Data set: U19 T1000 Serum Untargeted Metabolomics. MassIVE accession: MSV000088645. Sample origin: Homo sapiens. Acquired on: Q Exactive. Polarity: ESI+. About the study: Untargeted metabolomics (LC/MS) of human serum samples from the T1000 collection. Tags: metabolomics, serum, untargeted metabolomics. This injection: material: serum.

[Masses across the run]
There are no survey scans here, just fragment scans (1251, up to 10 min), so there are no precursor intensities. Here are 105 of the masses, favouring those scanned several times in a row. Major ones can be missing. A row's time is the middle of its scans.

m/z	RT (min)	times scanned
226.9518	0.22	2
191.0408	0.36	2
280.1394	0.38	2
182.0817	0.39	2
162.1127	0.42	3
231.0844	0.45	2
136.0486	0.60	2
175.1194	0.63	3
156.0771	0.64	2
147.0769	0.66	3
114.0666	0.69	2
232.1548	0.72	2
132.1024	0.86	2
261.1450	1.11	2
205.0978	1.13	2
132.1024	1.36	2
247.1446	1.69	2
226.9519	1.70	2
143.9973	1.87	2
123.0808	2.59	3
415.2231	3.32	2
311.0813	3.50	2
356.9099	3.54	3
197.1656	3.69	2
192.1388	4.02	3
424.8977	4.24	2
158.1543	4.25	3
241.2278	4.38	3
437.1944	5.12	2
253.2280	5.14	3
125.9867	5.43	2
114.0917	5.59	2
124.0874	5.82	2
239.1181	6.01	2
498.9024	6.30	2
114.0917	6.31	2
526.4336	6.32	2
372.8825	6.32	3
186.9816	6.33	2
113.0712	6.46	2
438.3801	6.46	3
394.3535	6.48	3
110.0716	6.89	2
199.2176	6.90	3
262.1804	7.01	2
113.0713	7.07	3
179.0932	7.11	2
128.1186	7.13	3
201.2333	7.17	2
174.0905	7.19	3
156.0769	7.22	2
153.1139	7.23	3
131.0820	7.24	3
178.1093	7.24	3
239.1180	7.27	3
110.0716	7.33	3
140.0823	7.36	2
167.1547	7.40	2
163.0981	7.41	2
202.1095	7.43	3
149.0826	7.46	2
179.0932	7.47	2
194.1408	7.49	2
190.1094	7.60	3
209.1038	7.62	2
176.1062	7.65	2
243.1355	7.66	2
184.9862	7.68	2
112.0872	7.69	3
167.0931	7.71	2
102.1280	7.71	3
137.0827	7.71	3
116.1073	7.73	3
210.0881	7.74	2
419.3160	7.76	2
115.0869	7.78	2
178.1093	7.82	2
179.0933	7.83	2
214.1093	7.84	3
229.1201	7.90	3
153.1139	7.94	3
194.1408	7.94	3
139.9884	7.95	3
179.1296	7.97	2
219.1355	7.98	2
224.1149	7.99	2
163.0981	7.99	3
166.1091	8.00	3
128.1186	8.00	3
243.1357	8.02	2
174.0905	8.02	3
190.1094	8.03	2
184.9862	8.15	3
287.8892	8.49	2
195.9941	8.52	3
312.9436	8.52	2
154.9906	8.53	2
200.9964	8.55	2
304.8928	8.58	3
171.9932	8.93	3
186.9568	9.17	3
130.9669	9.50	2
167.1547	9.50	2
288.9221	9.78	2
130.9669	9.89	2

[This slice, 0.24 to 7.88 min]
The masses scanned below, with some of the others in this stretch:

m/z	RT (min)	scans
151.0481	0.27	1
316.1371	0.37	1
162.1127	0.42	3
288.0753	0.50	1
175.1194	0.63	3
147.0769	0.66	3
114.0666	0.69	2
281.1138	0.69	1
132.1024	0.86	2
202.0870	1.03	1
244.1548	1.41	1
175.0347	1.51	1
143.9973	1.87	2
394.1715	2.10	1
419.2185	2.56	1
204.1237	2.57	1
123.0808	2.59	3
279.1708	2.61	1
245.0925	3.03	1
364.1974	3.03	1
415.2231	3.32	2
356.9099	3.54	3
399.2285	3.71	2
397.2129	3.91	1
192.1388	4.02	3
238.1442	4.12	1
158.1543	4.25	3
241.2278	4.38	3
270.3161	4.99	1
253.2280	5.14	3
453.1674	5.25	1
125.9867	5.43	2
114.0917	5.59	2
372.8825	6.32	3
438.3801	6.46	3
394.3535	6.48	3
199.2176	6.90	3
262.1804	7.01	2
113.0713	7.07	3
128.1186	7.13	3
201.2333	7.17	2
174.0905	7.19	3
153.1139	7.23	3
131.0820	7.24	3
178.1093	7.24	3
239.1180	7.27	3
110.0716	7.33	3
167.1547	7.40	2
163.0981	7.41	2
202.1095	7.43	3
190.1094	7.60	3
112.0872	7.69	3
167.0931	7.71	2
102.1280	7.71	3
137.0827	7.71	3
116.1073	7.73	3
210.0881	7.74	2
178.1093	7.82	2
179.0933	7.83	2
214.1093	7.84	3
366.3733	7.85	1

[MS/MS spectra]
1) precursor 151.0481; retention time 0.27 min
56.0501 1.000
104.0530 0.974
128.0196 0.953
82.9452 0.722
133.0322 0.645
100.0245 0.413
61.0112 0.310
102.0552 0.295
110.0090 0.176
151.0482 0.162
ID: The ion is C5H8N2NaO2+. This ion alone may not settle the call. Much of the strong signal is not assigned to this ion.

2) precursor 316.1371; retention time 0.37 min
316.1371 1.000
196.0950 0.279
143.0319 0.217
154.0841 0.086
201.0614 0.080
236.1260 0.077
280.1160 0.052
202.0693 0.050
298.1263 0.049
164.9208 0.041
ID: Ion C12H23NNaO7+, likely [M+Na]+ of C12H23NO7; structure open. Estimated probability 0.98.
Assigned peaks: 143.0319: C4H8NaO4+ | 154.0841: C6H13NNaO2+ | 196.0950: C8H15NNaO3+ | 202.0693: C6H13NNaO5+ | 236.1260: C11H19NNaO3+ loss of CH4O4 | 298.1263: C12H21NNaO6+ loss of H2O | 316.1371: C12H23NNaO7+ precursor
Ranked candidates for C12H23NO7 [M+Na]+: CC(C)CC(NC(C=O)C(O)C(O)C(O)CO)C(=O)O 0.09 | CCC(C)C(NC(C=O)C(O)C(O)C(O)CO)C(=O)O (in silico) 0.08 | none of these 0.83

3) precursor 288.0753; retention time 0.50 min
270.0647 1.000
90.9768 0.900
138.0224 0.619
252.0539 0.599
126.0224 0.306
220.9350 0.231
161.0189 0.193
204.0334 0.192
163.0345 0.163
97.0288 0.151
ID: Ion C8H18NO8S+, likely [M+H]+ of C8H17NO8S; structure open. Estimated probability 0.98.
Assigned peaks: 97.0288: C5H5O2+ | 126.0224: C2H8NO3S+ | 138.0224: C3H8NO3S+ | 204.0334: C7H10NO4S+ | 252.0539: C8H14NO6S+ loss of 2 H2O | 270.0647: C8H16NO7S+ loss of H2O
Ranked candidates for C8H17NO8S [M+H]+: O=C(CNCCS(=O)(=O)O)C(O)C(O)C(O)CO 0.13 | none of these 0.87

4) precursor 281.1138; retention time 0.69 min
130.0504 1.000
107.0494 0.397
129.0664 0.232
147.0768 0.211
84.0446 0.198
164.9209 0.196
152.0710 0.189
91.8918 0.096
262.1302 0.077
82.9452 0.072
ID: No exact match. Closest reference: a known compound, NC(=O)CCC(NC(=O)CCc1ccccc1)C(=O)O ([M+H]+ 279.1339), shifted by +1.9793 (+O -CH2). Formula C13H16N2O5, [M+H]+. The formula is firmer than the structure.
Assigned peaks: 84.0446: C4H6NO+ | 107.0494: C7H7O+ | 129.0664: C5H9N2O2+ | 130.0504: C5H8NO3+ | 147.0768: C5H11N2O3+ | 152.0710: C8H10NO2+

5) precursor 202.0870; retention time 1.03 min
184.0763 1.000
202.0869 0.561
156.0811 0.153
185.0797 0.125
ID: Ion C12H12NO2+; neutral C12H11NO2, RDBE 8; structure open.
Assigned peaks: 156.0811: C11H10N+ loss of CH2O2 | 184.0763: C12H10NO+ loss of H2O | 202.0869: C12H12NO2+ precursor

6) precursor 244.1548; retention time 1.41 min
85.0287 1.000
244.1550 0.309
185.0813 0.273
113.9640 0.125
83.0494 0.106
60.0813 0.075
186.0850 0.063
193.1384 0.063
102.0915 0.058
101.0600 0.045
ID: acylcarnitine; CAR 5:1; C12H21NO4; [M+H]+.
Assigned peaks: 60.0813: C3H10N+ | 83.0494: C5H7O+ | 85.0287: C4H5O2+ | 101.0600: C5H9O2+ | 102.0915: C5H12NO+ | 185.0813: C9H13O4+ loss of C3H9N | 244.1550: C12H22NO4+ precursor

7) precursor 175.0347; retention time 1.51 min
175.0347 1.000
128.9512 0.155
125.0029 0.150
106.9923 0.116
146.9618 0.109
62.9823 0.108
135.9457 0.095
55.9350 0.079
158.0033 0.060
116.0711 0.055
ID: No formula scored well. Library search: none.

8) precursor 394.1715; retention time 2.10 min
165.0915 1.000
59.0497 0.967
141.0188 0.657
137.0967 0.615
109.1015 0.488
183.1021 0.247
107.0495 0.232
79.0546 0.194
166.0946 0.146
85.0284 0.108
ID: Ion C16H28NO10+, likely [M+NH4]+ of C16H24O10; structure open. Estimated probability 0.98.
Assigned peaks: 59.0497: C3H7O+ | 79.0546: C6H7+ | 85.0284: C4H5O2+ | 107.0495: C7H7O+ | 109.1015: C8H13+ | 137.0967: C9H13O+ | 141.0188: C6H5O4+ | 165.0915: C10H13O2+ | 183.1021: C10H15O3+

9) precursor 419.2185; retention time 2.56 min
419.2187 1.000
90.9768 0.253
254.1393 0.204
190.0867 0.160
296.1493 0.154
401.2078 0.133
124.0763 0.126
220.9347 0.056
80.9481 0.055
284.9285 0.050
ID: The ion is C22H31N2O6+. A better scan would help confirm this.

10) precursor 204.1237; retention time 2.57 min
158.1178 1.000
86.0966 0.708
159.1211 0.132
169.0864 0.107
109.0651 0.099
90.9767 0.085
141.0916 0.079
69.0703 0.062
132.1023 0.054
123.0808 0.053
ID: The ion is C9H18NO4+. Estimated probability 1.00.
Assigned peaks: 69.0703: C5H9+ | 86.0966: C5H12N+ | 109.0651: C7H9O+ | 123.0808: C8H11O+ | 132.1023: C6H14NO2+ loss of C3H4O2 | 141.0916: C8H13O2+ loss of CH5NO2 | 158.1178: C8H16NO2+ loss of CH2O2 | 169.0864: C9H13O3+ loss of H2O + NH3

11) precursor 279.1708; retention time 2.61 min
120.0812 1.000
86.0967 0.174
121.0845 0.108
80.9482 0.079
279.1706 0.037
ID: C15H22N2O3, seen as [M+H]+. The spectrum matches H-Phe-Leu-OH, CC(C)CC(NC(=O)C(N)Cc1ccccc1)C(=O)O (MSI level 2). The isomer Phenylalanylisoleucine (CCC(C)C(NC(=O)C(N)Cc1ccccc1)C(=O)O) fits about as well.
Assigned peaks: 86.0967: C5H12N+ | 120.0812: C8H10N+ | 279.1706: C15H23N2O3+ precursor

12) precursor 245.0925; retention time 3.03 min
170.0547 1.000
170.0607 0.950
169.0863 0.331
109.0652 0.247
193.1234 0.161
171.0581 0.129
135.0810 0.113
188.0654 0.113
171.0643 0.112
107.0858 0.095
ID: The ion is C13H13N2O3+. A better scan would help confirm this.

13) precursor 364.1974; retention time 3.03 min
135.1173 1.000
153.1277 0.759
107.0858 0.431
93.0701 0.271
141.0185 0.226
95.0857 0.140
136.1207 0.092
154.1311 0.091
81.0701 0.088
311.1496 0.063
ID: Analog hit: 2-(hydroxymethyl)-6-[4-(hydroxymethyl)-1-propan-2-ylcyclohex-3-en-1-yl]oxyoxane-3,4,5-triol | CC(C)C1(OC2OC(CO)C(O)C(O)C2O)CC=C(CO)CC1 | [M+NH4]+ | delta +13.9793 | +O -H2. Ion C16H30NO8+, neutral C16H26O8. The scaffold is a hypothesis.
Assigned peaks: 81.0701: C6H9+ | 93.0701: C7H9+ | 95.0857: C7H11+ | 107.0858: C8H11+ | 135.1173: C10H15+ | 141.0185: C6H5O4+ | 153.1277: C10H17O+ | 311.1496: C16H23O6+ loss of 2 H2O + NH3

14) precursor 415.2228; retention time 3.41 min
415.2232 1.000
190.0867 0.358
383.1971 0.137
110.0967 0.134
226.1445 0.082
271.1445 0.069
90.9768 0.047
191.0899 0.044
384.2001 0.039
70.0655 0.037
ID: Ion C23H31N2O5+, likely [M+H]+ of C23H30N2O5; structure open. Estimated probability 0.94.
Assigned peaks: 70.0655: C4H8N+ | 110.0967: C7H12N+ | 190.0867: C11H12NO2+ | 226.1445: C12H20NO3+ | 271.1445: C16H19N2O2+ | 383.1971: C22H27N2O4+ loss of CH4O | 415.2232: C23H31N2O5+ precursor
Ranked candidates for C23H30N2O5 [M+H]+: CCC1CN2CCC3(C(=O)Nc4cccc(OC)c43)C2CC1C(=COC)C(=O)OC 0.11 | none of these 0.89

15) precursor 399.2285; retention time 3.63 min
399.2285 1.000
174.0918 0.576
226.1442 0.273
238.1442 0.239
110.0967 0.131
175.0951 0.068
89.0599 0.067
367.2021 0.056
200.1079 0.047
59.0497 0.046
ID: Neutral formula C23H30N2O4 ([M+H]+); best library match Mitragynine, SMILES c1(OC)cccc2[nH]c3c(c12)CCN1CC(CC)C(C(=COC)C(=O)OC)CC31.
Assigned peaks: 110.0967: C7H12N+ | 174.0918: C11H12NO+ | 200.1079: C13H14NO+ | 226.1442: C12H20NO3+ | 238.1442: C13H20NO3+ | 367.2021: C22H27N2O3+ loss of CH4O | 399.2285: C23H31N2O4+ precursor

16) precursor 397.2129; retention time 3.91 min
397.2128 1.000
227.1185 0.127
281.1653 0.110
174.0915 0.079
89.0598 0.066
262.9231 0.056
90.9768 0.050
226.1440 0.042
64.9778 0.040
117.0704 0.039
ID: The ion is C23H29N2O4+. Estimated probability 0.92.
Assigned peaks: 117.0704: C9H9+ | 174.0915: C11H12NO+ | 226.1440: C12H20NO3+ | 227.1185: C14H15N2O+ | 281.1653: C18H21N2O+ | 397.2128: C23H29N2O4+ precursor
Ranked candidates: Paynantheine, C=CC1CN2CCc3c([nH]c4cccc(OC)c34)C2CC1C(=COC)C(=O)OC as [M+H]+ 0.05 | 7-Hydroxymitragynine, CCC1CN2CCC3(O)C(=Nc4cccc(OC)c43)C2CC1C(=COC)C(=O)OC as [M+H-H2O]+ 0.04 | CCC1CN2CCC3=c4c(OC)cccc4=NC3=C2CC1C(=COC)C(=O)OC as [M+H]+ 0.03 | none of these 0.88

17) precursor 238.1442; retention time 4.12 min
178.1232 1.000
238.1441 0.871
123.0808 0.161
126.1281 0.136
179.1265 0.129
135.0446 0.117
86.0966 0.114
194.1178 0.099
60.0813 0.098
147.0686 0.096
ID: The ion is C13H20NO3+. Estimated probability 0.95.
Assigned peaks: 60.0813: C3H10N+ | 86.0966: C5H12N+ | 123.0808: C8H11O+ | 126.1281: C8H16N+ | 135.0446: C8H7O2+ | 178.1232: C11H16NO+ loss of C2H4O2 | 194.1178: C11H16NO2+ loss of C2H4O | 238.1441: C13H20NO3+ precursor

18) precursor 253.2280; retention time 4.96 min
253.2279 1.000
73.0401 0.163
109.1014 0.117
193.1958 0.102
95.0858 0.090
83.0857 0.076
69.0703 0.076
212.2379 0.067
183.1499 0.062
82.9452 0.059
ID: The ion is C15H29N2O+. Estimated probability 0.96.
Assigned peaks: 69.0703: C5H9+ | 73.0401: C2H5N2O+ | 83.0857: C6H11+ | 95.0858: C7H11+ | 109.1014: C8H13+ | 183.1499: C10H19N2O+ loss of C5H10 | 193.1958: C14H25+ loss of CH4N2O | 253.2279: C15H29N2O+ precursor

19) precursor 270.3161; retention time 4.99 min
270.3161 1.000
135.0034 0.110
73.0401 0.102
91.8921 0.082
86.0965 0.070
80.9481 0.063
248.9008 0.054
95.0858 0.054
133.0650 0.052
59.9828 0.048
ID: Ion formula probably C18H40N+.

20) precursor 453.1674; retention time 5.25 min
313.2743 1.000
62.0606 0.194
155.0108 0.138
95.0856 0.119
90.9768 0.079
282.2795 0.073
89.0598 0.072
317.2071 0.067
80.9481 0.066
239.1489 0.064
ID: Fragments with one fitting formula: 95.0856 C7H11+, 89.0598 C4H9O2+, 62.0606 C2H8NO+. No formula scored well. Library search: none.

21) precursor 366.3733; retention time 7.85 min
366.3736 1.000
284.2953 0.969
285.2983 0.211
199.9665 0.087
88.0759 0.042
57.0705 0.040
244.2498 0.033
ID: Ion C24H48NO+, likely [M+H]+ of C24H47NO; structure open. Estimated probability 0.91.
Assigned peaks: 57.0705: C4H9+ | 88.0759: C4H10NO+ | 284.2953: C18H38NO+ loss of C6H10 | 366.3736: C24H48NO+ precursor
Ranked candidates for C24H47NO [M+H]+: N-cyclohexyloctadecanamide, CCCCCCCCCCCCCCCCCC(=O)NC1CCCCC1 0.47 | none of these 0.53

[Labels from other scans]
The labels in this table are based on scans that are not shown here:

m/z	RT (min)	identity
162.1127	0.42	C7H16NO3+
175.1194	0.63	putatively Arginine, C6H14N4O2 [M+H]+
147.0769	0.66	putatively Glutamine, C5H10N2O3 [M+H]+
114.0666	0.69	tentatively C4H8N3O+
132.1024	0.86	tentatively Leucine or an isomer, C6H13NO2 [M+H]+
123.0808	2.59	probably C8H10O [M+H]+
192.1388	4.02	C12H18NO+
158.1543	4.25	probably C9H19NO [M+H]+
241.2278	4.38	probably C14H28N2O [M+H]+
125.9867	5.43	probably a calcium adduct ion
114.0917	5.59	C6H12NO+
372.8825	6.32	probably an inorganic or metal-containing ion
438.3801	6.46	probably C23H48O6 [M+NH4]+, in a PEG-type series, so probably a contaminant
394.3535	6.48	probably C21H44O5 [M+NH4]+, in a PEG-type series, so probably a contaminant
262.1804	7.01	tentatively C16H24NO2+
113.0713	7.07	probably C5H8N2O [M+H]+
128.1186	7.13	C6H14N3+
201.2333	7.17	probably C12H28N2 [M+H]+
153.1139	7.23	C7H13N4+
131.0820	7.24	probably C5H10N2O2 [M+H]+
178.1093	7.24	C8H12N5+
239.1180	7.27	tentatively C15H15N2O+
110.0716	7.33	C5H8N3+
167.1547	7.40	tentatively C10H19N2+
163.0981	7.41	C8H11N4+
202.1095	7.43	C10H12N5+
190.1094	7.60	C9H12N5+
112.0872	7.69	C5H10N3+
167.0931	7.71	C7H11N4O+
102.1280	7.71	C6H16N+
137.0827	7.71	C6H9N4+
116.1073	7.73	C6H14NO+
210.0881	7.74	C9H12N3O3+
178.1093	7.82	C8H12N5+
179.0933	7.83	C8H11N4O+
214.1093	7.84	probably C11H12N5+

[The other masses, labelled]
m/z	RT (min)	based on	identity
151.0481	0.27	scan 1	probably C5H8N2NaO2+ (the spectrum may be mixed)
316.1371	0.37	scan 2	probably C12H23NO7 [M+Na]+
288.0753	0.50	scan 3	probably C8H17NO8S [M+H]+
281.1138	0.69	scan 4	probably C13H16N2O5 [M+H]+
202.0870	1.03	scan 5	C12H12NO2+
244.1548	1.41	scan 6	CAR 5:1, C12H21NO4 [M+H]+
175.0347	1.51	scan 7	unknown
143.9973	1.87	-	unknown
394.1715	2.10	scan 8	probably C16H24O10 [M+NH4]+
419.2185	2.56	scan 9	probably C22H31N2O6+
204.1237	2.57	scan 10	C9H18NO4+
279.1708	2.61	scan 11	putatively H-Phe-Leu-OH or an isomer, C15H22N2O3 [M+H]+
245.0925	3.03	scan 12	probably C13H13N2O3+
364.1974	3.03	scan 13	probably C16H26O8 [M+NH4]+
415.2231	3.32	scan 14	probably C23H30N2O5 [M+H]+
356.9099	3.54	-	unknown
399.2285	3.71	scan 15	putatively Mitragynine, C23H30N2O4 [M+H]+
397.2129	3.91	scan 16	C23H29N2O4+
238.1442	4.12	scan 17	C13H20NO3+
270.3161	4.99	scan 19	tentatively C18H40N+
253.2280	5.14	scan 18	C15H29N2O+
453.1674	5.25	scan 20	unknown
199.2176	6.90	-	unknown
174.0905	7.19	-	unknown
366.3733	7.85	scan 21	probably C24H47NO [M+H]+